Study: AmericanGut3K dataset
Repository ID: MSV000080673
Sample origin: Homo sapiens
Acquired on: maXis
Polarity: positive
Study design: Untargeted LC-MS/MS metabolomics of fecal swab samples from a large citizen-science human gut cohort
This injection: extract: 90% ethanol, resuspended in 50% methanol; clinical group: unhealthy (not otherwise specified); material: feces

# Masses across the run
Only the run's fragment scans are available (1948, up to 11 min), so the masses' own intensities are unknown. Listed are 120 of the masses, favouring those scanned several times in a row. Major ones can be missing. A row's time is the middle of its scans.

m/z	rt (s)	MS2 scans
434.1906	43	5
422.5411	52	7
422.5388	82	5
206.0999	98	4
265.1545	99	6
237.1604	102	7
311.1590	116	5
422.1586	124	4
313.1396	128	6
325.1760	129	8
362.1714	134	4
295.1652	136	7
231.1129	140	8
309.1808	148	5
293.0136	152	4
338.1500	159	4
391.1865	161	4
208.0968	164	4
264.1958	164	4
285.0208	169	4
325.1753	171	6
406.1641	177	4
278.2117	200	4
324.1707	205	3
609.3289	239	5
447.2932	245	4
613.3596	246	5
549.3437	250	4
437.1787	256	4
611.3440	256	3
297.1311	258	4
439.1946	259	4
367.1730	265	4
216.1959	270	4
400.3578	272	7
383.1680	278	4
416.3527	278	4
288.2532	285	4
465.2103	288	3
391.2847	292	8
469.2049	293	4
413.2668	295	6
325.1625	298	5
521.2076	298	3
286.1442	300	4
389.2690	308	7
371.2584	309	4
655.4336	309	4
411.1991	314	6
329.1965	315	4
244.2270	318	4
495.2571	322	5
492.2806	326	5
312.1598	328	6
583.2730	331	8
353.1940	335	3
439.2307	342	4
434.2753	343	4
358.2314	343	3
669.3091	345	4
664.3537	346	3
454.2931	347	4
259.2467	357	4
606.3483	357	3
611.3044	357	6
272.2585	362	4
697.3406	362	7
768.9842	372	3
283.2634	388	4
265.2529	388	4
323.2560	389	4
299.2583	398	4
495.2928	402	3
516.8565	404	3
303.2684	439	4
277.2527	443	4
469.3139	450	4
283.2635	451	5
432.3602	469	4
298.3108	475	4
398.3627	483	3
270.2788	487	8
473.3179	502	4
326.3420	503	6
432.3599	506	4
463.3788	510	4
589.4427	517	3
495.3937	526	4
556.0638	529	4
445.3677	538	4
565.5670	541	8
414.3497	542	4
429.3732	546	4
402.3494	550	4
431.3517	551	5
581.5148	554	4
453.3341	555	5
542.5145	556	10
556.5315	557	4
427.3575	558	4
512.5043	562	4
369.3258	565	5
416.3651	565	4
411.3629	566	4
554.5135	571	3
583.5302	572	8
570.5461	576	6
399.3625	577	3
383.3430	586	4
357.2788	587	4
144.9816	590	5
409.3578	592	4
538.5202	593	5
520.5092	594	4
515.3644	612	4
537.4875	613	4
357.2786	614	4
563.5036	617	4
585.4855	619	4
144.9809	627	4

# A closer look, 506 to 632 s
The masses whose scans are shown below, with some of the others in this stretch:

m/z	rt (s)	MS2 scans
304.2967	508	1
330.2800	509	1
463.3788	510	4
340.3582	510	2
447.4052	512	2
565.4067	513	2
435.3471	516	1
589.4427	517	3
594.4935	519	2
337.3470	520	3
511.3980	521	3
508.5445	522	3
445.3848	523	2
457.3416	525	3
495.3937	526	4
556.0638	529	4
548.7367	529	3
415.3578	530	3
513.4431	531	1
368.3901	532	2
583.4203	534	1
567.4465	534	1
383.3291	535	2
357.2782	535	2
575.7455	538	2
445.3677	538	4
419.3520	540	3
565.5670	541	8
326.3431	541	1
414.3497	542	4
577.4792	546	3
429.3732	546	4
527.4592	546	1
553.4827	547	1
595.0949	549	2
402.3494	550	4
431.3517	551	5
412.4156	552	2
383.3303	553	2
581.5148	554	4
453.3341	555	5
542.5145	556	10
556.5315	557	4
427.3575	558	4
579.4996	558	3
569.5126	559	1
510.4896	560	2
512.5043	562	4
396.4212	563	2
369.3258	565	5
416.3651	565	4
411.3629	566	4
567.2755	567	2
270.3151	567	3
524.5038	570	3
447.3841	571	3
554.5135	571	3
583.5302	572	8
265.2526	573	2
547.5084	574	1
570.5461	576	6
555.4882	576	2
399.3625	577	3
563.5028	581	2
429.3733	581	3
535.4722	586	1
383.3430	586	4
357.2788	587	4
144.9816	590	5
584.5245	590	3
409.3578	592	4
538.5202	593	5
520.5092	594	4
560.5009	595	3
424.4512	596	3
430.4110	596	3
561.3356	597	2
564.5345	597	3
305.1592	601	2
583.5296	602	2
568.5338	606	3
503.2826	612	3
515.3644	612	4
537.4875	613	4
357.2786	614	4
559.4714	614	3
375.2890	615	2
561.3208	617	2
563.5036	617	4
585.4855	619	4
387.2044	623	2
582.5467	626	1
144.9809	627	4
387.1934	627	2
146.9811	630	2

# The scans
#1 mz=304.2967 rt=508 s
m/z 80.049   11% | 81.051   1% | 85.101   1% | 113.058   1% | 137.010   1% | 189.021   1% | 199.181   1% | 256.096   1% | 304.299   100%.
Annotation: By mass alone: 85.101 C6H13+, 80.049 C5H6N+. Formula: undetermined. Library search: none.

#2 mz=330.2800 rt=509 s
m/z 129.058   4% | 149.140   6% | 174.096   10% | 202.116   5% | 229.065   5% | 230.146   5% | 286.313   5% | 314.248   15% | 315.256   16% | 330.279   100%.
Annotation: Formula: undetermined. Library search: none.

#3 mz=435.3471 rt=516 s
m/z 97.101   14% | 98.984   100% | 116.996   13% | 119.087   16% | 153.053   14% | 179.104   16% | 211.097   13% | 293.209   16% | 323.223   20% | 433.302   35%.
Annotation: By mass alone: 97.101 C7H13+. Formula: undetermined. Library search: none.

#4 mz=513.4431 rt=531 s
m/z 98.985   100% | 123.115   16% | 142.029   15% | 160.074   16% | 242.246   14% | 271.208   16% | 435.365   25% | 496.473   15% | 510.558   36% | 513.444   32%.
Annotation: Ion formula C33H57N2O2+; adduct and structure open. This scan alone may not settle the call. Some main peaks are unassigned, so the spectrum may be mixed.

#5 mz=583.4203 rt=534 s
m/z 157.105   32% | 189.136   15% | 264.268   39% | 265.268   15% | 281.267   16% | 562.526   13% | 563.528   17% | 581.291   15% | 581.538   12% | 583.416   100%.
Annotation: Formula: undetermined. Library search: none.

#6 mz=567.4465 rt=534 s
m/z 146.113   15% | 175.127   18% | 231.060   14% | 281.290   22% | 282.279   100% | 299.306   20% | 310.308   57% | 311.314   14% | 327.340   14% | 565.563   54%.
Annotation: Formula: undetermined. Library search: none.

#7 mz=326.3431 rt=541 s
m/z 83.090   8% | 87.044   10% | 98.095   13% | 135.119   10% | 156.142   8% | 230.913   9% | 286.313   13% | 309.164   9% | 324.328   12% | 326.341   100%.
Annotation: Ion formula probably C21H44NO+. This scan alone may not settle the call.

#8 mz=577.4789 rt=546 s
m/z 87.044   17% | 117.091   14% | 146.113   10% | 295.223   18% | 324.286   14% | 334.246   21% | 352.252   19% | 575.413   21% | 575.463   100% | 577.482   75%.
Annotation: By mass alone: 87.044 C4H7O2+. Tentative formulas, best first: C31H65N2O7+ 0.16. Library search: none.

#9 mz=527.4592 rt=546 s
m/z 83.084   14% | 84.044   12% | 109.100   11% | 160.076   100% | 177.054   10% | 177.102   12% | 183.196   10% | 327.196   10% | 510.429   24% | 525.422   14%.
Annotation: Formula: undetermined. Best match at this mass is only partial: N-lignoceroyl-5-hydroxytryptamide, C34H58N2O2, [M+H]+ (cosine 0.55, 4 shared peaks).

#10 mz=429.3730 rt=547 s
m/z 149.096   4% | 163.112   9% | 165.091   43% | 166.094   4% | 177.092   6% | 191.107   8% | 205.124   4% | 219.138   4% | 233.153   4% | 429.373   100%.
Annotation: Ion formula C29H49O2+; adduct and structure open. (p = 0.98). Class: Prenol lipids.
Assigned peaks: 429.373 C29H49O2+ (precursor); 219.138 C14H19O2+; 191.107 C12H15O2+; 177.092 C11H13O2+; 165.091 C10H13O2+; 163.112 C11H15O+; 149.096 C10H13O+

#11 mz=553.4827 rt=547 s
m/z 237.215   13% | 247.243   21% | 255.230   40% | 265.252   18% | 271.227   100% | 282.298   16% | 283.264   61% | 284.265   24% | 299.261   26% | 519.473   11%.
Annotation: Ion C34H65O5+, likely [M+H]+ of C34H64O5; structure open. (p = 0.81). Class: Glycerolipids.
Assigned peaks: 283.264 C18H35O2+; 271.227 C16H31O3+; 265.252 C18H33O+; 247.243 C18H31+

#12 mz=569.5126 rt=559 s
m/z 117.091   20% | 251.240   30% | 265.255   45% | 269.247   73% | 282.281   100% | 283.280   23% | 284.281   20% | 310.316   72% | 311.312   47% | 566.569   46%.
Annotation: Ion formula probably C35H69O5+. This scan alone may not settle the call. Some main peaks are unassigned, so the spectrum may be mixed.

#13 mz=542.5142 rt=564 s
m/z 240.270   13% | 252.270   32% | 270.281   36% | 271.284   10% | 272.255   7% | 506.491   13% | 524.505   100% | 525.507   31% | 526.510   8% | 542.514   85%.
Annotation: Ion C33H68NO4+, likely [M+H]+ of C33H67NO4; structure open.

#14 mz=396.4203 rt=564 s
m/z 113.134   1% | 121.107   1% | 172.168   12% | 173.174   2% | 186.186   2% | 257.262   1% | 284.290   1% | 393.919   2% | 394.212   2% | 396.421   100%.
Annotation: Ion formula probably C26H54NO+. This scan alone may not settle the call.

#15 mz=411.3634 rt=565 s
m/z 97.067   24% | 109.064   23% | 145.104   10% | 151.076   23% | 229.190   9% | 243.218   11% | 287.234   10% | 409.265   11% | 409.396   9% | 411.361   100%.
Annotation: Ion formula probably C29H47O+. This scan alone may not settle the call.

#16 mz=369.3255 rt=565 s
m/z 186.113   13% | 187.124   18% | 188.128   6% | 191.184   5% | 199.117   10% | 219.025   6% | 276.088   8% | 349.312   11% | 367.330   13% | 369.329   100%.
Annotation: Ion formula probably C25H41N2+. This scan alone may not settle the call.

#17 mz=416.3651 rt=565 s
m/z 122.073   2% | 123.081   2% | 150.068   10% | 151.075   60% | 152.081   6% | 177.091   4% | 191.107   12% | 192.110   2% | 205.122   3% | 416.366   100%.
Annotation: Tentative formulas, best first: C24H51NO2P+ 0.13. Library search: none.

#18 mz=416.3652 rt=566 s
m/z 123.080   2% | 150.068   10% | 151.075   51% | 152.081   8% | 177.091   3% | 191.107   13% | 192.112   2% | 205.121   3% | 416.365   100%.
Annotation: Tentative formulas, best first: C24H51NO2P+ 0.14. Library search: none.

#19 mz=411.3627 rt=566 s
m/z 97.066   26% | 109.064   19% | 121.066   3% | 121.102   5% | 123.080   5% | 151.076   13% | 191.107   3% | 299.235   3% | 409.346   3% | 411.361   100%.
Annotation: Ion formula C29H47O+; adduct and structure open. This scan alone may not settle the call.

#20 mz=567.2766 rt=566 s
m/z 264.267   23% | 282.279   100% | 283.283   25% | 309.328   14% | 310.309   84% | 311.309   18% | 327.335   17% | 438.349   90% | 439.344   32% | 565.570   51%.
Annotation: Ion formula probably C27H44NaO11+. The call may need more than this one scan. Some main peaks are unassigned, so the spectrum may be mixed.

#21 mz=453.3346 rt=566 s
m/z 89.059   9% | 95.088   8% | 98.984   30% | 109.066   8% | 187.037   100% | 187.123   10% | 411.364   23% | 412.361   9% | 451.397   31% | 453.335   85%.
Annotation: Ion formula probably C30H45O3+. This scan alone may not settle the call. Some main peaks are unassigned, so the spectrum may be mixed.

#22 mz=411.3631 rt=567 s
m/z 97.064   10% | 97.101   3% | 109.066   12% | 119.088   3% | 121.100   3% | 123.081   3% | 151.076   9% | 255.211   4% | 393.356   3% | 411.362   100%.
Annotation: Ion formula probably C29H47O+. This scan alone may not settle the call. (p = 0.78).
Ranked candidates for C29H46O [M+H]+: Stigmasta-4,22-dien-3-one, CCC(C=CC(C)C1CCC2C3CCC4=CC(=O)CCC4(C)C3CCC12C)C(C)C, p=0.15; CC(C)=C(C)CCC(C)C1CCC2C3C(C)CC4=CC(=O)CCC4(C)C3CCC12C, p=0.03; something else, p=0.82
Assigned peaks: 411.362 C29H47O+ (precursor); 255.211 C19H27+ (C10H20O lost); 123.081 C8H11O+; 121.100 C9H13+; 109.066 C7H9O+; 97.101 C7H13+; 97.064 C6H9O+

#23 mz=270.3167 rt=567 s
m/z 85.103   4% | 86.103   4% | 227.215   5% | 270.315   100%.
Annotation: Ion formula C18H40N+; adduct and structure open. This scan alone may not settle the call.

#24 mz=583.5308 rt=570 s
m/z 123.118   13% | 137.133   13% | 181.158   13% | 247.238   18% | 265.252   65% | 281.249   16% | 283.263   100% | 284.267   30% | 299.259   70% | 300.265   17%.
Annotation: Ion C36H71O5+, likely [M+H]+ of C36H70O5; structure open. (p = 0.91). Class: Fatty Acyls. This scan alone may not settle the call.
Ranked candidates for C36H70O5 [M+H]+: 12-(12-hydroxyoctadecanoyloxy)octadecanoic acid, CCCCCCC(O)CCCCCCCCCCC(=O)OC(CCCCCC)CCCCCCCCCCC(=O)O, p=0.11; 12-(7-hydroxyoctadecanoyloxy)octadecanoic acid, CCCCCCCCCCCC(O)CCCCCC(=O)OC(CCCCCC)CCCCCCCCCCC(=O)O, p=0.05; something else, p=0.84
Assigned peaks: 299.259 C18H35O3+; 283.263 C18H35O2+; 281.249 C18H33O2+; 265.252 C18H33O+; 181.158 C12H21O+; 137.133 C10H17+

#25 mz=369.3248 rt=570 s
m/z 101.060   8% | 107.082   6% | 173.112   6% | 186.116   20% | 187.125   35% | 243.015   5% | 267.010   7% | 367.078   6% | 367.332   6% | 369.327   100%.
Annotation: By mass alone: 107.082 C3H11N2O2+, 101.060 C5H9O2+. Formula: undetermined. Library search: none.

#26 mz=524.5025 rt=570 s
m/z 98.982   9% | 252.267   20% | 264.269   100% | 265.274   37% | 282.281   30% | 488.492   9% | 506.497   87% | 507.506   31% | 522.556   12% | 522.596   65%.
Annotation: ceramide; Cer 18:1;O2/15:0; C33H65NO3; [M+H]+.
Assigned peaks: 264.269 C18H34N+

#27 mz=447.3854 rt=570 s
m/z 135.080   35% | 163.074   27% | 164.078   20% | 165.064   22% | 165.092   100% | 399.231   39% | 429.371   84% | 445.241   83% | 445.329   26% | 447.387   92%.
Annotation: By mass alone: 135.080 C9H11O+. Formula: undetermined. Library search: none.

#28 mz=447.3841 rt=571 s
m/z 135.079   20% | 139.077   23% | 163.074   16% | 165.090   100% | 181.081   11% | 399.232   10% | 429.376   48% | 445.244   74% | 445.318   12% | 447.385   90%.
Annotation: Ion formula C29H51O3+; adduct and structure open. This scan alone may not settle the call.

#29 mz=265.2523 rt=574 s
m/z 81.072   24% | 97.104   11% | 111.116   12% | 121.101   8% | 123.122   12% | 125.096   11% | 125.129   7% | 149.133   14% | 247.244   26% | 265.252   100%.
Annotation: Ion formula C18H33O+; adduct and structure open. May be an in-source fragment.

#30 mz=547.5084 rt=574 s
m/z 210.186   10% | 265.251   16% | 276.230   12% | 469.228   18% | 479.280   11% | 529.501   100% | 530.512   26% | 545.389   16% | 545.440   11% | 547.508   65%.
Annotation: Comes out with scan 24, and the two masses fit one molecule, C36H70O5, as [M+H]+ there and [M+H-2H2O]+ here. That would make the ion C36H67O3+.

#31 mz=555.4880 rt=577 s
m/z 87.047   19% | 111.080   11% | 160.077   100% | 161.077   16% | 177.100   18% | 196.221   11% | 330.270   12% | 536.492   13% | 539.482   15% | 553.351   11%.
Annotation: Ion formula probably C36H63N2O2+. This scan alone may not settle the call.

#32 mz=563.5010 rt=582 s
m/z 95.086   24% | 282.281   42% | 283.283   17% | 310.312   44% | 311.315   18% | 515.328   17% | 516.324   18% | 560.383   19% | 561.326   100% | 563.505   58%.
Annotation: By mass alone: 95.086 C7H11+. Formula: undetermined. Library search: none.

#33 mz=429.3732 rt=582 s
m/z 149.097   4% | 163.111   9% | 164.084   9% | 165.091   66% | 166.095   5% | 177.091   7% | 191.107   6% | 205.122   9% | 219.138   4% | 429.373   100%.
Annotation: Ion formula C29H49O2+; adduct and structure open. (p = 0.96). Class: Prenol lipids.
Assigned peaks: 429.373 C29H49O2+ (precursor); 219.138 C14H19O2+; 205.122 C13H17O2+; 191.107 C12H15O2+; 177.091 C11H13O2+; 165.091 C10H13O2+; 164.084 C10H12O2+•; 149.097 C10H13O+

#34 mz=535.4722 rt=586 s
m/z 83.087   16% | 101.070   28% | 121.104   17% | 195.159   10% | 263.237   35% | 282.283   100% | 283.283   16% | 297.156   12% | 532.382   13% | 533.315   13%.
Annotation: Ion formula probably C34H63O4+. Some main peaks are unassigned, so the spectrum may be mixed.

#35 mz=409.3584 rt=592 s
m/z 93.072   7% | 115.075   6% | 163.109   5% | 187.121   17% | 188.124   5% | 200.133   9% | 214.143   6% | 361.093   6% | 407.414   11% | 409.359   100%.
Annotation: By mass alone: 115.075 C6H11O2+. Formula: undetermined. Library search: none.

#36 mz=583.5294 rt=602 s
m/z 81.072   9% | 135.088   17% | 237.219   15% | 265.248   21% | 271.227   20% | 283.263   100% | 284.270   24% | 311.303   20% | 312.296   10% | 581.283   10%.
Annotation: Ion formula C36H71O5+; adduct and structure open. (p = 0.95).
Ranked candidates for C36H70O5 [M+H]+: 2-(2-hexadecanoyloxyethoxy)ethyl hexadecanoate, CCCCCCCCCCCCCCCC(=O)OCCOCCOC(=O)CCCCCCCCCCCCCCC, p=0.31; 12-(12-hydroxyoctadecanoyloxy)octadecanoic acid, CCCCCCC(O)CCCCCCCCCCC(=O)OC(CCCCCC)CCCCCCCCCCC(=O)O, p=0.15; 2-(12-hydroxyoctadecanoyloxy)octadecanoic acid, CCCCCCCCCCCCCCCCC(OC(=O)CCCCCCCCCCC(O)CCCCCC)C(=O)O, p=0.04; 12-(7-hydroxyoctadecanoyloxy)octadecanoic acid, CCCCCCCCCCCC(O)CCCCCC(=O)OC(CCCCCC)CCCCCCCCCCC(=O)O, p=0.04; something else, p=0.46
Assigned peaks: 283.263 C18H35O2+; 271.227 C16H31O3+

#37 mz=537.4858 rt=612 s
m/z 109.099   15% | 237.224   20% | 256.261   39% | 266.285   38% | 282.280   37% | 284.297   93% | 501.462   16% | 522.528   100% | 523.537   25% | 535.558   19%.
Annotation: Ion formula C34H65O4+; adduct and structure open. This scan alone may not settle the call. Some main peaks are unassigned, so the spectrum may be mixed.

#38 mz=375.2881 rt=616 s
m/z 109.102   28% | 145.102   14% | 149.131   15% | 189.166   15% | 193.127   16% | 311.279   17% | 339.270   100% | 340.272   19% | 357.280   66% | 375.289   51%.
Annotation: Ion formula C24H39O3+; adduct and structure open. This scan alone may not settle the call.

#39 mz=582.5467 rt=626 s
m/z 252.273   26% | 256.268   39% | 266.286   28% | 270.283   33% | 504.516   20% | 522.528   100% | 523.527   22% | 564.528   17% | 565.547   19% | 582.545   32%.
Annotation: Ion formula probably C36H72NO4+. This scan alone may not settle the call.

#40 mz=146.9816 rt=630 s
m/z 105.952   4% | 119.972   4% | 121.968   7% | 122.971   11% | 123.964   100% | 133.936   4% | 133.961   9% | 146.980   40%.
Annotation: Reads as inorganic or metal-containing ion. (p = 0.80)

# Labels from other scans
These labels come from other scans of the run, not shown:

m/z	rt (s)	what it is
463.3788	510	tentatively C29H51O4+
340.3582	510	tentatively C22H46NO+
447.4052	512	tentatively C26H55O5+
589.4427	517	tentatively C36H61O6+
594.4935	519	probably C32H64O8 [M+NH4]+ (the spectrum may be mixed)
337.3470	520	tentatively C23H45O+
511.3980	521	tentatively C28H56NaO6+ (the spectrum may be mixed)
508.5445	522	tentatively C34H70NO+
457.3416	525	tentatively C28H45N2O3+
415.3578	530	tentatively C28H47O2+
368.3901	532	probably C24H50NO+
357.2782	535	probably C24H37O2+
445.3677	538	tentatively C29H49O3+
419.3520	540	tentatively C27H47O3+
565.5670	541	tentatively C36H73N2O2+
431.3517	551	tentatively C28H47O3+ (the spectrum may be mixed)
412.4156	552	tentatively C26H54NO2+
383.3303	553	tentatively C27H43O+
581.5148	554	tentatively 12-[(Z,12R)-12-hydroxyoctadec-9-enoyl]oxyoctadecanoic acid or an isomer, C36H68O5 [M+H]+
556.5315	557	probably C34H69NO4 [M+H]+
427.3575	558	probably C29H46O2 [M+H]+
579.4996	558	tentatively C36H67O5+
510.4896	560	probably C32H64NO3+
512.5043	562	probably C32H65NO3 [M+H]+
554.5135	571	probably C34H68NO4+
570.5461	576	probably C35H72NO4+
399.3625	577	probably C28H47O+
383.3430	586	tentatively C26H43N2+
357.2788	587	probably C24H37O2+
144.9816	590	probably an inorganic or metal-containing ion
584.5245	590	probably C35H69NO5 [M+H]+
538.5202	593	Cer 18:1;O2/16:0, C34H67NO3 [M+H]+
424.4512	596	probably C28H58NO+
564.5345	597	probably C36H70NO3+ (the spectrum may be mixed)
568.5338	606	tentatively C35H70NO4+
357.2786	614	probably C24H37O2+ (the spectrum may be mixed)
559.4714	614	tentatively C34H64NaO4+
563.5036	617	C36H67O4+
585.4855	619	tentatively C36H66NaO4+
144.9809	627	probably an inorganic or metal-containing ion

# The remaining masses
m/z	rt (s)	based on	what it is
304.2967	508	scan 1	unknown
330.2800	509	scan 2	unknown
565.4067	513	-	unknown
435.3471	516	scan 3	unknown
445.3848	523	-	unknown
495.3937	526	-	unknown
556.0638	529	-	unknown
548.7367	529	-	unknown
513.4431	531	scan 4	probably C33H57N2O2+ (the spectrum may be mixed)
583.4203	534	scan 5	unknown
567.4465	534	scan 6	unknown
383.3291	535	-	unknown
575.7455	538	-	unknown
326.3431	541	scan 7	tentatively C21H44NO+
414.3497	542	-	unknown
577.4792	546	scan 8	unknown
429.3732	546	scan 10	C29H49O2+
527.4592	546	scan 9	unknown
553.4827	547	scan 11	probably C34H64O5 [M+H]+
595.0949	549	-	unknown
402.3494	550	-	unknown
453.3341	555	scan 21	tentatively C30H45O3+ (the spectrum may be mixed)
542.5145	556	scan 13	probably C33H67NO4 [M+H]+
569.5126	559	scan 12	tentatively C35H69O5+ (the spectrum may be mixed)
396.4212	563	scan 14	tentatively C26H54NO+
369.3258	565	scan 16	tentatively C25H41N2+
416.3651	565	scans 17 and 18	unknown
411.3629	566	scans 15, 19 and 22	tentatively C29H47O+
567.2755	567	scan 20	tentatively C27H44NaO11+ (the spectrum may be mixed)
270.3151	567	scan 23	probably C18H40N+
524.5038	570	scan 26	Cer 18:1;O2/15:0, C33H65NO3 [M+H]+
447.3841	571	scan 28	probably C29H51O3+
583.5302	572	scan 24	probably C36H70O5 [M+H]+
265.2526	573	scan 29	probably C18H33O+
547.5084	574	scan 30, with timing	probably [M+H-2H2O]+ of the molecule that gives 583.5302 (C36H70O5)
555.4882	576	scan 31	tentatively C36H63N2O2+
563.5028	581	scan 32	unknown
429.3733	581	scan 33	C29H49O2+
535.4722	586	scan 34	tentatively C34H63O4+ (the spectrum may be mixed)
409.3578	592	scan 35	unknown
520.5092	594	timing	probably [M+H-H2O]+ of the molecule that gives 538.5202 (Cer 18:1;O2/16:0)
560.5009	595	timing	probably [M+Na]+ of the molecule that gives 538.5202 (Cer 18:1;O2/16:0)
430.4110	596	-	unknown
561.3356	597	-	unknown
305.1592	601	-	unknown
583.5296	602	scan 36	C36H71O5+
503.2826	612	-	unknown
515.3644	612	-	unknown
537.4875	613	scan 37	probably C34H65O4+ (the spectrum may be mixed)
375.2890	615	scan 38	probably C24H39O3+
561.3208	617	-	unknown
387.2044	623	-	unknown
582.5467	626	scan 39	tentatively C36H72NO4+
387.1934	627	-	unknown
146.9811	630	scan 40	probably an inorganic or metal-containing ion

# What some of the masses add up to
- At 572 s, 2 masses probably come from one molecule, C36H70O5: 583.5302 [M+H]+ and 547.5084 [M+H-2H2O]+.
- At 593 s, 3 masses probably come from one molecule, Cer 18:1;O2/16:0 (C34H67NO3): 538.5202 [M+H]+, 560.5009 [M+Na]+ and 520.5092 [M+H-H2O]+.